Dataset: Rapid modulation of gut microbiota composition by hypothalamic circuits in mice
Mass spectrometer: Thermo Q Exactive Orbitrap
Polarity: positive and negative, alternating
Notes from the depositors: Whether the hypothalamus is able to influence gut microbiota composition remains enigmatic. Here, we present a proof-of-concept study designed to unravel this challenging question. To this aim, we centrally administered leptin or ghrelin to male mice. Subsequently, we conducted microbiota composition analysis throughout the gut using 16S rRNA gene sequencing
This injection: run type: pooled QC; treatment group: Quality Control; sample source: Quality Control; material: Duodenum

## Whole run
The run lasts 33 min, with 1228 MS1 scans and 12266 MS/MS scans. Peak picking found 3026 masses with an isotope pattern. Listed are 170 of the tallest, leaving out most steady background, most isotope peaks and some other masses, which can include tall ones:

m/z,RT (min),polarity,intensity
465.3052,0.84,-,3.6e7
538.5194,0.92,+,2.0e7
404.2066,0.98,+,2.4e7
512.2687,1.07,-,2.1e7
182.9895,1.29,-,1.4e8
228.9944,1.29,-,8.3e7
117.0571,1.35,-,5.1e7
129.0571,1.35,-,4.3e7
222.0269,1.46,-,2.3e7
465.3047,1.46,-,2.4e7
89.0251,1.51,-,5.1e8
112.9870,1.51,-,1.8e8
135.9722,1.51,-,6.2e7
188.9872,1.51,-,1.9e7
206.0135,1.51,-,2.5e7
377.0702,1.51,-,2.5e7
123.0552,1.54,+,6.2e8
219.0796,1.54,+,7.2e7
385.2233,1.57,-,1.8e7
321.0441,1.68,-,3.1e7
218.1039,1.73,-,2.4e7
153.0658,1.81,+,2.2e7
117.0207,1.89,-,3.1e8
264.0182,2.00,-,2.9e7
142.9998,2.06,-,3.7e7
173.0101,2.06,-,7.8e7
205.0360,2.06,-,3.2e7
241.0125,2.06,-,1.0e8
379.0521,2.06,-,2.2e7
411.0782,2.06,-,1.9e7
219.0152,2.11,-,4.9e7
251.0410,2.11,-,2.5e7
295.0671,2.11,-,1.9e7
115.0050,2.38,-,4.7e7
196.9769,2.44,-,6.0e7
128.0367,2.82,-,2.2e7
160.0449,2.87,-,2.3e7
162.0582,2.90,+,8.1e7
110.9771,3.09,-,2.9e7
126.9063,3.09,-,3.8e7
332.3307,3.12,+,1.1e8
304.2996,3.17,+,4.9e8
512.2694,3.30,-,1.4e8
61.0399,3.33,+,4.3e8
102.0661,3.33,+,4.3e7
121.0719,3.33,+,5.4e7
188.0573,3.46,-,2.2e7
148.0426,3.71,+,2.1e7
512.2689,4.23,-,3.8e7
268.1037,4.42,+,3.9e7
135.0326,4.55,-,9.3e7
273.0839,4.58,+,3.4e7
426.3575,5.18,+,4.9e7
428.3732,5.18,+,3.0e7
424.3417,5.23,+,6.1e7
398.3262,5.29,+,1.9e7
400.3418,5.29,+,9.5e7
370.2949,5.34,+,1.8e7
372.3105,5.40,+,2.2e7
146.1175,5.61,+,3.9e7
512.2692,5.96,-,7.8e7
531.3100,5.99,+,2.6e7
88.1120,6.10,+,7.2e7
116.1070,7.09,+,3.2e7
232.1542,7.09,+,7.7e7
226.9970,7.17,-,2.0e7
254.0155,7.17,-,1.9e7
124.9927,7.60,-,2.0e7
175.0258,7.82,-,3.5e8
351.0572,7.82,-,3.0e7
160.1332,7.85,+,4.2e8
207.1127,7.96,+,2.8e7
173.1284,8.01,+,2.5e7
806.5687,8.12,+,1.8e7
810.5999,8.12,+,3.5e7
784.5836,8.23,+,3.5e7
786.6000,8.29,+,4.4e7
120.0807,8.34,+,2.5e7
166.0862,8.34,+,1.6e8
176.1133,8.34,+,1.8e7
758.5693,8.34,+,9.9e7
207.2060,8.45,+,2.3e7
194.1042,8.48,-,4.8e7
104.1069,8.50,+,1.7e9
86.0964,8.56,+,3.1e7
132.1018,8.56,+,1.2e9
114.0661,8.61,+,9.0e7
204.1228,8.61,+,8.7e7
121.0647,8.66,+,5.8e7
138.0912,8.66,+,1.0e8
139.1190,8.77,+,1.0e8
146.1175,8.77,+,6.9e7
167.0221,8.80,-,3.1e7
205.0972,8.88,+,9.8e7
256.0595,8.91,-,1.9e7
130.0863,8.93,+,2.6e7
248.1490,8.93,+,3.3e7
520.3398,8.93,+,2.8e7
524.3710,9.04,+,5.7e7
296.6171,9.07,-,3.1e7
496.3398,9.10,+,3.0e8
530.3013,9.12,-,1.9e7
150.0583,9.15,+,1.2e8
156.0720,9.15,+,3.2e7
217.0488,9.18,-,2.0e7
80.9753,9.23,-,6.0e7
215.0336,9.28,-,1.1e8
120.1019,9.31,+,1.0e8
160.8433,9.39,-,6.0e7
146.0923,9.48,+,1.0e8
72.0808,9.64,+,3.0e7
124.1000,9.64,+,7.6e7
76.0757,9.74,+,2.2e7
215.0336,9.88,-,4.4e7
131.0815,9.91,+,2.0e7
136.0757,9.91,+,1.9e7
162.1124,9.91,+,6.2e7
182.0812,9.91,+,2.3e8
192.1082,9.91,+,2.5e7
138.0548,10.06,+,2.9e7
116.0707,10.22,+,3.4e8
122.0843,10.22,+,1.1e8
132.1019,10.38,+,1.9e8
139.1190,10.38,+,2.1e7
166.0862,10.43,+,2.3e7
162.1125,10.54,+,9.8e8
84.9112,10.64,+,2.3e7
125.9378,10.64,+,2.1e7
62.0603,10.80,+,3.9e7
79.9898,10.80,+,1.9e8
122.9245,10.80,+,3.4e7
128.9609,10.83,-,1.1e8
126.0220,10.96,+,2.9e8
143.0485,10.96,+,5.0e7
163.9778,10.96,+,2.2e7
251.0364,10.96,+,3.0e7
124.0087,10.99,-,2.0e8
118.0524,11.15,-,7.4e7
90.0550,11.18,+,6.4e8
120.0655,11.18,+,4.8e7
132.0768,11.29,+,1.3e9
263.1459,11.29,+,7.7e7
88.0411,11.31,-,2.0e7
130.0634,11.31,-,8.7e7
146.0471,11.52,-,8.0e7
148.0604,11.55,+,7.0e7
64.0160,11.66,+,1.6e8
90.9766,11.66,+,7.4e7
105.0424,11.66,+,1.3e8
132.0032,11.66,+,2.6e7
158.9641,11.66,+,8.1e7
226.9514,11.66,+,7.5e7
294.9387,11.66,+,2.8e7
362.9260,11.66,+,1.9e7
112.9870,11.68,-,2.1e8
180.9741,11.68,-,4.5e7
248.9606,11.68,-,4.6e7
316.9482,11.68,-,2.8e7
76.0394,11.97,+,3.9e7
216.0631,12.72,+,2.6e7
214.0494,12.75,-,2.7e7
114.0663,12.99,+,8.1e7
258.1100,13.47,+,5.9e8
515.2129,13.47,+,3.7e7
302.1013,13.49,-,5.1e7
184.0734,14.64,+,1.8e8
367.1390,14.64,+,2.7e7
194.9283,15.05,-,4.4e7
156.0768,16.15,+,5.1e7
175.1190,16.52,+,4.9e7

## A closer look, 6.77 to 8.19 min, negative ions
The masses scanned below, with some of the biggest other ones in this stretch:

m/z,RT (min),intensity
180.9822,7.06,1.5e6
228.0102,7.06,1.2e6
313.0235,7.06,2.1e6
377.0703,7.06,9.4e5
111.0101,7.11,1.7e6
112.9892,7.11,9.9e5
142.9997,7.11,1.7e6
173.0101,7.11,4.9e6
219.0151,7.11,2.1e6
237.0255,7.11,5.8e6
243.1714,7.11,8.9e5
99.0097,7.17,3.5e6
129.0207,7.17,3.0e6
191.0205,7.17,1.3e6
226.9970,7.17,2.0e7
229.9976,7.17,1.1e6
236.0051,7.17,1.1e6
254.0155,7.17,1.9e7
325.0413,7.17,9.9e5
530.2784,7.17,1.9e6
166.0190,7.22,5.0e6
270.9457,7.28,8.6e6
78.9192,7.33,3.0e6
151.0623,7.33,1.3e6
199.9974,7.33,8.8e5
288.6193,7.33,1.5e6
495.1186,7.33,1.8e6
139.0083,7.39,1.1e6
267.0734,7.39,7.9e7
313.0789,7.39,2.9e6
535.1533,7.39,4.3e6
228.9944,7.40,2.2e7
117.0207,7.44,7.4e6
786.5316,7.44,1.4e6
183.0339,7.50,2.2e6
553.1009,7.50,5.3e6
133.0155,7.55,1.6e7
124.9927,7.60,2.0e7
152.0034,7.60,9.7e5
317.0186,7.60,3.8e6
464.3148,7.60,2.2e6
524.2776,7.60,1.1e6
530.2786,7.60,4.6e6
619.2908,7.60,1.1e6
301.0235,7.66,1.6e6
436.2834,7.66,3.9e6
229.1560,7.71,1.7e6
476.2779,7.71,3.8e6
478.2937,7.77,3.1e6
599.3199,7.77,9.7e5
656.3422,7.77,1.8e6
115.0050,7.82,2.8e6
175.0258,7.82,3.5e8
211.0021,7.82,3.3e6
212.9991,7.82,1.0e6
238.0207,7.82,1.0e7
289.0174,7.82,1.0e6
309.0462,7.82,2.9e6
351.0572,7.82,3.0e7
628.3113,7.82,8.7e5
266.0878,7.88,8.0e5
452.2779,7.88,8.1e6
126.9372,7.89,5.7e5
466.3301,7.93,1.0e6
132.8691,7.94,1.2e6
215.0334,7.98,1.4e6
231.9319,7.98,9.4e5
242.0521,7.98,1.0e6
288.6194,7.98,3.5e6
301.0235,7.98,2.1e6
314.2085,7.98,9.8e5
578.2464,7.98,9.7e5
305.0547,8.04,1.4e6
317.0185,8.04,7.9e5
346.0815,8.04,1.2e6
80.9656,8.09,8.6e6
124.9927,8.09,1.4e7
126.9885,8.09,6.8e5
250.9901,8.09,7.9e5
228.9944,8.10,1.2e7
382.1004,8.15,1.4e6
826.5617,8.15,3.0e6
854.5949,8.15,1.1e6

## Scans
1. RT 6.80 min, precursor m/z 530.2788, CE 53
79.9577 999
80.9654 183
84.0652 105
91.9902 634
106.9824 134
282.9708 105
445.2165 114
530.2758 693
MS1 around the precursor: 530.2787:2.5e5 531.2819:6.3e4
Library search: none. Tentative formulas, best first: C26H44NO8S-, score 0.16.

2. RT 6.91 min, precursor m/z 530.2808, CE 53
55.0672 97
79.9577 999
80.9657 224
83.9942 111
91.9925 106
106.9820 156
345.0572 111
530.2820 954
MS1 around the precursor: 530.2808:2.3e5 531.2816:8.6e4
Ion C26H44NO8S-, likely [M-H]- of C26H45NO8S; structure open. (p = 0.81). Class: Steroids and steroid derivatives.
Assigned peaks:
m/z 80.9657 HO3S-
m/z 530.2820 C26H44NO8S- (precursor)

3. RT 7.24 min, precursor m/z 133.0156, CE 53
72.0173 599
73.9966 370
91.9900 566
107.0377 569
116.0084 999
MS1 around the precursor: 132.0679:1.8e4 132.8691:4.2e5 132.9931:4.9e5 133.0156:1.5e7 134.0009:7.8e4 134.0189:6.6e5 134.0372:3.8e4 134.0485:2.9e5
Ion formula probably C5HN4O-. A better scan would help confirm this. Much of the strong signal is not assigned to this ion.

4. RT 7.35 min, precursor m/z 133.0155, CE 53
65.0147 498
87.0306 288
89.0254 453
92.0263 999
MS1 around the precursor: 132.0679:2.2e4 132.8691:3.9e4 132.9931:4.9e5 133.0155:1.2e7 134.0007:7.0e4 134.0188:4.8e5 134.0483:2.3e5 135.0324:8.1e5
Ion formula probably C5HN4O-. Much of the strong signal is not assigned to this ion.

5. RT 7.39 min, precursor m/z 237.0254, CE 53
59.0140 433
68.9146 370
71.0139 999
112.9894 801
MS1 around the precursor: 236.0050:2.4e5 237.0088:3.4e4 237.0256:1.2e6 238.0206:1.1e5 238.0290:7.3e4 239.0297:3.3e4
Ion formula probably C7H9O9-. This ion alone may not settle the call. (p = 0.74).
Assigned peaks:
m/z 59.0140 C2H3O2-
m/z 71.0139 C3H3O2-

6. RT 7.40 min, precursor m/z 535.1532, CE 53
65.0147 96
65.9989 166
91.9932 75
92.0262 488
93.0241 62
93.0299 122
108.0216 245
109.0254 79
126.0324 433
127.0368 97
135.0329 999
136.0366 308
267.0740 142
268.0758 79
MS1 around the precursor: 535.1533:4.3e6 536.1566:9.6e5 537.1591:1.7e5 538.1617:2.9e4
Ion formula probably C20H23N8O10-. (p = 0.90).
Assigned peaks:
m/z 65.0147 C3HN2-
m/z 65.9989 C3NO-
m/z 92.0262 C4H2N3-
m/z 108.0216 C6H4O2-•
m/z 126.0324 C6H6O3-•
m/z 135.0329 C7H5NO2-•
m/z 267.0740 C10H11N4O5-

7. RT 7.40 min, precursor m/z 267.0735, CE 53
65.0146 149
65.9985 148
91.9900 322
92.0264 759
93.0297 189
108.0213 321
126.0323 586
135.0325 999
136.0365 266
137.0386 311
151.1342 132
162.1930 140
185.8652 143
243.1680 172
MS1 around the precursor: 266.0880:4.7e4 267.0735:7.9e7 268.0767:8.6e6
Level 3: C10H12N4O5 | [M-H]- | Inosine or isomer | c1nc(=O)c2ncn(C3OC(CO)C(O)C3O)c2[nH]1.
Assigned peaks:
m/z 65.0146 C3HN2-
m/z 65.9985 C3NO-
m/z 92.0264 C4H2N3-
m/z 108.0213 C4H2N3O-
m/z 126.0323 C6H6O3-•
m/z 135.0325 C7H5NO2-•

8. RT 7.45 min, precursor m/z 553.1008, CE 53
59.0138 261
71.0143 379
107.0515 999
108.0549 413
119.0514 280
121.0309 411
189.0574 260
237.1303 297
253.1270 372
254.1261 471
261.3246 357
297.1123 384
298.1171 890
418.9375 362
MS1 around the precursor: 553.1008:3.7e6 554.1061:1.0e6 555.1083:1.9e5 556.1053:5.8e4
Ion formula probably C24H25O13S-. A better scan would help confirm this.

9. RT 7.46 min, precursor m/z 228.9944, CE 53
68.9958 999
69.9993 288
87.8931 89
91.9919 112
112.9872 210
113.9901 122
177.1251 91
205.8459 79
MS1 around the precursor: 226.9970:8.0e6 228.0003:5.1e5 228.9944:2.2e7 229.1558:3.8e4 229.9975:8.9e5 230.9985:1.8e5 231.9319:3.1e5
The ion is C4H3F6O4-. (p = 0.96). Class: Organooxygen compounds. A better scan would help confirm this.
Assigned peaks:
m/z 68.9958 CF3-

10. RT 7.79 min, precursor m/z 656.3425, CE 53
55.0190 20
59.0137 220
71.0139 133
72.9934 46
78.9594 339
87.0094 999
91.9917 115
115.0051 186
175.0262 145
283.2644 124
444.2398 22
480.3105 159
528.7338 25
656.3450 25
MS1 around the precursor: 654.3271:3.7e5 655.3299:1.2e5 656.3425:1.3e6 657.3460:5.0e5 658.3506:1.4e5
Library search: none. No formula scored well. Neutral losses: C6H8O6 to 480.3105. By mass alone: 71.0139 C3H3O2-, 59.0137 C2H3O2-.

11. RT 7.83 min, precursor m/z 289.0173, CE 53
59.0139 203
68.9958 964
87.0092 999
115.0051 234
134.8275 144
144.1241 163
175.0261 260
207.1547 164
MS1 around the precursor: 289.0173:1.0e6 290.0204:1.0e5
Likely Ascorbic acid, O=C1OC(C(O)CO)C(O)=C1O or a close isomer (C6H8O6, [M+CF3COO]-). This ion alone may not settle the call. (p = 0.73).
Assigned peaks:
m/z 59.0139 C2H3O2-
m/z 68.9958 CF3-
m/z 87.0092 C3H3O3-

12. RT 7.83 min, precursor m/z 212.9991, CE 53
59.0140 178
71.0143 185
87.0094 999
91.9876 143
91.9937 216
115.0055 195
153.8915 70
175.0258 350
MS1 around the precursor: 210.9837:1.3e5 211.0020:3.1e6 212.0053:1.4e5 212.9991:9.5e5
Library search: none. No formula scored well. By mass alone: 71.0143 C3H3O2-, 59.0140 C2H3O2-.

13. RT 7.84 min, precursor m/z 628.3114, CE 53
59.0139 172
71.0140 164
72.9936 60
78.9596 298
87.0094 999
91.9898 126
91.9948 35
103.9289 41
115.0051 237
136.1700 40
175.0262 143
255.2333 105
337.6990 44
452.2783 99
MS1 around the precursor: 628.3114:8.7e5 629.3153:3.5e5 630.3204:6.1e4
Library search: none. No formula scored well. By mass alone: 72.9936 C2HO3-, 71.0140 C3H3O2-, 59.0139 C2H3O2-.

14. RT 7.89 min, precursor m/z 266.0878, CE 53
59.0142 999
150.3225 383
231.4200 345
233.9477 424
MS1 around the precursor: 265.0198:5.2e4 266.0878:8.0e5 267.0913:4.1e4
The ion is C9H16NO8-. A better scan would help confirm this. Much of the strong signal is not assigned to this ion.

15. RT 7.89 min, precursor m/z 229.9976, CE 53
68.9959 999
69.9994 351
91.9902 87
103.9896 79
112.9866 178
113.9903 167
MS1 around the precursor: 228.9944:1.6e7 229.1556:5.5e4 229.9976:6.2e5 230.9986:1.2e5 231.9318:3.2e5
Ion formula probably C4H3F6O4-. The selected precursor is its M+1 isotope peak. (p = 0.79)

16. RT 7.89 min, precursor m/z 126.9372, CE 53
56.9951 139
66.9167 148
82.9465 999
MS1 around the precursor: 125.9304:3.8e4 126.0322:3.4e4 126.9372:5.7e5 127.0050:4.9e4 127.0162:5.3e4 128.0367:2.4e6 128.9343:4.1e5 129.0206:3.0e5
Likely inorganic or metal-containing ion. A better scan would help confirm this. (p = 0.78)

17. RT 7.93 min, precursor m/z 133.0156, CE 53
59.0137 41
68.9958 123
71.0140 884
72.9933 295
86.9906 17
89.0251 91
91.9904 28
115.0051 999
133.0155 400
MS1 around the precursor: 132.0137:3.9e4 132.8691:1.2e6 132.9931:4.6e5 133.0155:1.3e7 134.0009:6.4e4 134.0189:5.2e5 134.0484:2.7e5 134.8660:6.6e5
Ion formula probably C5HN4O-. A better scan would help confirm this.

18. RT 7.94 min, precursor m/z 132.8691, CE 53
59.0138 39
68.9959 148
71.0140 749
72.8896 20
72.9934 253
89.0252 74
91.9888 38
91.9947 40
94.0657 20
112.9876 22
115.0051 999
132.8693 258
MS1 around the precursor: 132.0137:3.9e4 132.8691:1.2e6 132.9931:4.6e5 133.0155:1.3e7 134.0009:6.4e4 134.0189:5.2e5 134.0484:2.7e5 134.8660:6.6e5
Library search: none. No formula scored well. The spectrum may be mixed.

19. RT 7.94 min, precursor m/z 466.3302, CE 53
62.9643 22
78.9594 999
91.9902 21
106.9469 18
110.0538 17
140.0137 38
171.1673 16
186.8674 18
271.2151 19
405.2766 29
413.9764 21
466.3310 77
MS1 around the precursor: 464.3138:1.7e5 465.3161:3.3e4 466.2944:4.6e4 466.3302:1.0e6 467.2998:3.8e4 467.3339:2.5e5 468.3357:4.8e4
A weak lead: LPE O-18:0, C23H50NO6P, [M-H]-. (p = 0.65).
Assigned peaks:
m/z 78.9594 O3P-
m/z 466.3310 C23H49NO6P- (precursor)

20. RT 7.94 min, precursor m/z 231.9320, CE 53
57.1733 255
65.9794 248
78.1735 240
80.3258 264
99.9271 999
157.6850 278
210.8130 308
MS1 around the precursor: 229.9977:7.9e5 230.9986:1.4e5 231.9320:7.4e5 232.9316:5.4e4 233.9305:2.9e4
Likely inorganic or metal-containing ion. A better scan would help confirm this. (p = 0.78)

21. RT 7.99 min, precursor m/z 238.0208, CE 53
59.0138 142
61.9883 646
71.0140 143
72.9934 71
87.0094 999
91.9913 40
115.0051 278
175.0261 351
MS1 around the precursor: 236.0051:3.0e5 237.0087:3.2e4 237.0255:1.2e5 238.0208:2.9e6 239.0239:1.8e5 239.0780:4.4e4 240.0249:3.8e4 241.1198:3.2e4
Appears at about the same time as scan 11, and the two masses fit one molecule, C6H8O6, as [M+CF3COO]- there and [M+NO3]- here. So this ion is probably C6H8NO9-.
Assigned peaks:
m/z 59.0138 C2H3O2-
m/z 71.0140 C3H3O2-
m/z 72.9934 C2HO3-
m/z 87.0094 C3H3O3-

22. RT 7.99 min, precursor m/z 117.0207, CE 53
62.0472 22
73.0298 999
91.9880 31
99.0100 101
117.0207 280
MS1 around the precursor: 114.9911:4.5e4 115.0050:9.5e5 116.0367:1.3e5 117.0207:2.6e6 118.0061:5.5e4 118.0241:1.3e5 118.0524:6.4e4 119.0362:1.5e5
The ion is C5HN4-. This ion alone may not settle the call.

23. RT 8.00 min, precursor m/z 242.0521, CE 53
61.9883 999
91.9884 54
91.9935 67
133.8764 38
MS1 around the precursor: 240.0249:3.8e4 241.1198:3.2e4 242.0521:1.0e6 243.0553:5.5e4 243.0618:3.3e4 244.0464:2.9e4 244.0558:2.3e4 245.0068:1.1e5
Ion formula probably C6H12NO9-. A better scan would help confirm this. (p = 0.72)

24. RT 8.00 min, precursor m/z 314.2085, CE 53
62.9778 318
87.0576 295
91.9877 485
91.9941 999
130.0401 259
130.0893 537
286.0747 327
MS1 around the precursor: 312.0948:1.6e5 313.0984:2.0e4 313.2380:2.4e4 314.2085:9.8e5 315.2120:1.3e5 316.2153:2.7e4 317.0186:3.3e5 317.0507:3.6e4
Ion formula probably C15H28N3O4-. A better scan would help confirm this. Much of the strong signal is not assigned to this ion.

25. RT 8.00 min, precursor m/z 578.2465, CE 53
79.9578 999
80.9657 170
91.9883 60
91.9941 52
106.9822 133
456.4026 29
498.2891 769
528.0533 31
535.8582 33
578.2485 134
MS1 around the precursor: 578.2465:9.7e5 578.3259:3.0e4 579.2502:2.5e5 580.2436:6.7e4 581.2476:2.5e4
Likely Taurochenodeoxycholic acid 3-sulfate, CC(CCC(=O)NCCS(=O)(=O)O)C1CCC2C3C(O)CC4CC(OS(=O)(=O)O)CCC4(C)C3CCC12C or a close isomer (C26H45NO9S2, [M-H]-). (p = 0.75). Class: Steroids and steroid derivatives.
Possible structures for C26H45NO9S2 [M-H]- (probability):
Taurochenodeoxycholic acid 3-sulfate, CC(CCC(=O)NCCS(=O)(=O)O)C1CCC2C3C(O)CC4CC(OS(=O)(=O)O)CCC4(C)C3CCC12C: 0.19
Taurochenodeoxycholic acid 7-sulfate, CC(CCC(=O)NCCS(=O)(=O)O)C1CCC2C3C(OS(=O)(=O)O)CC4CC(O)CCC4(C)C3CCC12C: 0.18
taurodeoxycholic acid 3-sulfate, CC(CCC(=O)NCCS(=O)(=O)O)C1CCC2C3CCC4CC(OS(=O)(=O)O)CCC4(C)C3CC(O)C12C: 0.11
other: 0.52
Assigned peaks:
m/z 80.9657 HO3S-
m/z 498.2891 C26H44NO6S- loss of SO3
m/z 578.2485 C26H44NO9S2- (precursor)

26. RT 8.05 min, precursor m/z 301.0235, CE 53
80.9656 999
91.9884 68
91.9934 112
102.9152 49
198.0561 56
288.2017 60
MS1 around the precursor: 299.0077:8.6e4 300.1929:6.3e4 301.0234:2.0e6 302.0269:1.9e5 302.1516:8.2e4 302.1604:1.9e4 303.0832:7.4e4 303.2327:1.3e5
Ion formula probably C8H13O10S-. A better scan would help confirm this. (p = 0.80).
Assigned peaks:
m/z 80.9656 HO3S-

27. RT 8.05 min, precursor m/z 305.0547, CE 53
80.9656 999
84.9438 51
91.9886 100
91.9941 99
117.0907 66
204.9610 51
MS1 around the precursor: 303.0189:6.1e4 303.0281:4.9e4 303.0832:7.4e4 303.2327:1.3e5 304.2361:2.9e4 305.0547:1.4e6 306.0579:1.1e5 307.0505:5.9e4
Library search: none. Tentative formulas, best first: C8H17O10S-, score 0.37.

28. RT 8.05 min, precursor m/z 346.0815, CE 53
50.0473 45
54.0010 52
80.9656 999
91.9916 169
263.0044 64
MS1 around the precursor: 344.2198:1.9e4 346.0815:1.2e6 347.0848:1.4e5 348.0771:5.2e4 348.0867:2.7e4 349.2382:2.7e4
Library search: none. Tentative formulas, best first: C10H20NO10S-, score 0.23.

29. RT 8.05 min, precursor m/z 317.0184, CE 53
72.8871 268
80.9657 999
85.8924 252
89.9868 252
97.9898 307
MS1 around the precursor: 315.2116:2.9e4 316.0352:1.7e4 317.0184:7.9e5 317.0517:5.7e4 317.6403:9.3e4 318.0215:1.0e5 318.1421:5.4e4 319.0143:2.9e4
Ion formula probably C8H13O11S-. A better scan would help confirm this. Much of the strong signal is not assigned to this ion.

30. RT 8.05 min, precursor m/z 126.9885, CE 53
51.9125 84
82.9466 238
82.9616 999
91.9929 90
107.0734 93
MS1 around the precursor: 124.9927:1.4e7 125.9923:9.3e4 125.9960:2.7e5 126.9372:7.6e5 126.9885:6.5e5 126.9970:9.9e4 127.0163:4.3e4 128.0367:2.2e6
Likely inorganic or metal-containing ion. A better scan would help confirm this. (p = 0.78) The spectrum may be mixed.

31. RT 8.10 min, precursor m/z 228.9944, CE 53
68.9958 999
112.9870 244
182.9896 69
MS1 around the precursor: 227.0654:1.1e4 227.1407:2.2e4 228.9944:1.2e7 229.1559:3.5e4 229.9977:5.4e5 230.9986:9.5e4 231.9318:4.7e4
Ion formula probably C4H3F6O4-. (p = 0.84).
Assigned peaks:
m/z 68.9958 CF3-
m/z 182.9896 C3HF6O2- loss of CH2O2

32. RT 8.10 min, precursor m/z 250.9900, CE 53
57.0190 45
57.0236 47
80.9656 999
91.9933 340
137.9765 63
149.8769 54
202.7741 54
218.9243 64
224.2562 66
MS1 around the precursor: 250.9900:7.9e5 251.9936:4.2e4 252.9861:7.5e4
Likely inorganic or metal-containing ion. (p = 0.65)

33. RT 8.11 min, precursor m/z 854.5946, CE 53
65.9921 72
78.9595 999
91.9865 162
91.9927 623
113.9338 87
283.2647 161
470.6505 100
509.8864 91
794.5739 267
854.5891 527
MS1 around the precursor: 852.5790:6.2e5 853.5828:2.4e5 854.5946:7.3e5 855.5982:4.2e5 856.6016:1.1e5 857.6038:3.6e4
Ion C47H85NO10P-, likely [M+HCOO]- of C46H84NO8P; structure open. A better scan would help confirm this. (p = 0.71).
Assigned peaks:
m/z 78.9595 O3P-
m/z 283.2647 C18H35O2-
m/z 854.5891 C47H85NO10P- (precursor)

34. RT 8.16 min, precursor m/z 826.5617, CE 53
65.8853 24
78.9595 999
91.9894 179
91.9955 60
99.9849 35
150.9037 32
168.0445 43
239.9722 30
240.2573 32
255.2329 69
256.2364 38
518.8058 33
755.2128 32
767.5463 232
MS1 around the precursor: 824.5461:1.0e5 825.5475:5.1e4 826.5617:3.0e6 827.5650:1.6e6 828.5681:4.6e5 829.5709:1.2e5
Ion formula probably C45H81NO10P-. A better scan would help confirm this. (p = 0.69).
Assigned peaks:
m/z 78.9595 O3P-
m/z 255.2329 C16H31O2-
m/z 767.5463 C43H78NO8P-•

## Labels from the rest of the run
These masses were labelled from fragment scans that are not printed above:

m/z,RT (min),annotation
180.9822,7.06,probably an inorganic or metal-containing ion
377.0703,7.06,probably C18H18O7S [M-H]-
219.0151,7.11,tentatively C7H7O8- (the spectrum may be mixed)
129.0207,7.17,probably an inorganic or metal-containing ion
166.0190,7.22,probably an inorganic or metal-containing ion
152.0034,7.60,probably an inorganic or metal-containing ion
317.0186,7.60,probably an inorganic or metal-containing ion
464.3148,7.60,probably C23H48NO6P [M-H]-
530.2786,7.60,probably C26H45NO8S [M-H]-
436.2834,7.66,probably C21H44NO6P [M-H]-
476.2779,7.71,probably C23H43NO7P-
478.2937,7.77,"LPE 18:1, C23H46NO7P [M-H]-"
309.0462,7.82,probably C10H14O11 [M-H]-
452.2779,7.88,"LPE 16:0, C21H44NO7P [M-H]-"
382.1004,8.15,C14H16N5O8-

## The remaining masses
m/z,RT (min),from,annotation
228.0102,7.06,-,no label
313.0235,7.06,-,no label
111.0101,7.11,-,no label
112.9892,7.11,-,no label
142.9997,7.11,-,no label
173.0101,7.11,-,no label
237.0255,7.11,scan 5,"tentatively C7H9O9-, which with 191.0205, 226.9970 and 254.0155 fits [M+HCOO]- of C6H8O7"
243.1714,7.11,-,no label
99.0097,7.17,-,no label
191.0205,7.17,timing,probably [M-H]- of the molecule that gives 237.0255 (tentatively C6H8O7)
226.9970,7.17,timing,probably [M+Cl]- of the molecule that gives 237.0255 (tentatively C6H8O7)
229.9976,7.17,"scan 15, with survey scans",probably an isotope peak of 226.9970
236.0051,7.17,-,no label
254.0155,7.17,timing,probably [M+NO3]- of the molecule that gives 237.0255 (tentatively C6H8O7)
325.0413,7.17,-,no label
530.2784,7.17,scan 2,probably C26H45NO8S [M-H]-
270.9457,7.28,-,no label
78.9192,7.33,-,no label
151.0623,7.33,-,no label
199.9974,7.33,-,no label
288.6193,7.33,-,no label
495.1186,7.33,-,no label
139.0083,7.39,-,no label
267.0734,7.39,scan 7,"tentatively Inosine or an isomer, C10H12N4O5 [M-H]-"
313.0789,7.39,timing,probably [M+HCOO]- of the molecule that gives 267.0734 (tentatively Inosine or an isomer)
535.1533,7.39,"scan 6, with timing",probably [2M-H]- of the molecule that gives 267.0734 (tentatively Inosine or an isomer)
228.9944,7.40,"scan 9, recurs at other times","probably C4H3F6O4- (perhaps background, or a peak's tail)"
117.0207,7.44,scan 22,probably C5HN4-
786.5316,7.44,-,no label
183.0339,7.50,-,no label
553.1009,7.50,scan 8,tentatively C24H25O13S-
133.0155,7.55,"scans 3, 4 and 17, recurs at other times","tentatively C5HN4O- (the spectrum may be mixed) (perhaps background, or a peak's tail)"
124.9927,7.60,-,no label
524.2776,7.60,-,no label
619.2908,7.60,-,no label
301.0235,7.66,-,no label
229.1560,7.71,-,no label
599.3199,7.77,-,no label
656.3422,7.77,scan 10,no label
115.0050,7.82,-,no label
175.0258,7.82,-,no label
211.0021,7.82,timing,probably [M+Cl]- of the molecule that gives 289.0174 (likely Ascorbic acid or an isomer)
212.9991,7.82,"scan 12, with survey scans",probably an isotope peak of 211.0021
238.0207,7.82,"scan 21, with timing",probably [M+NO3]- of the molecule that gives 289.0174 (likely Ascorbic acid or an isomer)
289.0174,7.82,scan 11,"likely Ascorbic acid or an isomer, C6H8O6 [M+CF3COO]-"
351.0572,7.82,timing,probably [2M-H]- of the molecule that gives 289.0174 (likely Ascorbic acid or an isomer)
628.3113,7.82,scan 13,no label
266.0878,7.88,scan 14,probably C9H16NO8- (the spectrum may be mixed)
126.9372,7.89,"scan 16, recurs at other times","probably an inorganic or metal-containing ion (perhaps background, or a peak's tail)"
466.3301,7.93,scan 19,"tentatively LPE O-18:0, C23H50NO6P [M-H]-"
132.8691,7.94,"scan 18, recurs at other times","no label (perhaps background, or a peak's tail)"
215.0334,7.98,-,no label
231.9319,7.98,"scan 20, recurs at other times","probably an inorganic or metal-containing ion (perhaps background, or a peak's tail)"
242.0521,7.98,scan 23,tentatively C6H12NO9-
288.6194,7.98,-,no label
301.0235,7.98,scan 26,tentatively C8H13O10S-
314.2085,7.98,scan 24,tentatively C15H28N3O4- (the spectrum may be mixed)
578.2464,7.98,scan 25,"likely Taurochenodeoxycholic acid 3-sulfate or an isomer, C26H45NO9S2 [M-H]-"
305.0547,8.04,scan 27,no label
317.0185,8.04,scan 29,tentatively C8H13O11S- (the spectrum may be mixed)
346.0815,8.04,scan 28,no label
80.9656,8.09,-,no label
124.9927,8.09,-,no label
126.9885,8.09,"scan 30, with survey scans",probably an isotope peak of 124.9927
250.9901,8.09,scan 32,probably an inorganic or metal-containing ion
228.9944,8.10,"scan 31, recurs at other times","tentatively C4H3F6O4- (perhaps background, or a peak's tail)"
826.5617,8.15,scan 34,tentatively C45H81NO10P-
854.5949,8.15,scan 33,probably C46H84NO8P [M+HCOO]-

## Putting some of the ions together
- At 7.11 min, 4 masses probably come from one molecule, C6H8O7: 237.0255 [M+HCOO]-, 191.0205 [M-H]-, 226.9970 [M+Cl]- and 254.0155 [M+NO3]-.
- At 7.39 min, 3 masses probably come from one molecule, tentatively Inosine or an isomer (C10H12N4O5): 267.0734 [M-H]-, 313.0789 [M+HCOO]- and 535.1533 [2M-H]-.
- At 7.82 min, 4 masses probably come from one molecule, likely Ascorbic acid or an isomer (C6H8O6): 289.0174 [M+CF3COO]-, 211.0021 [M+Cl]-, 238.0207 [M+NO3]- and 351.0572 [2M-H]-.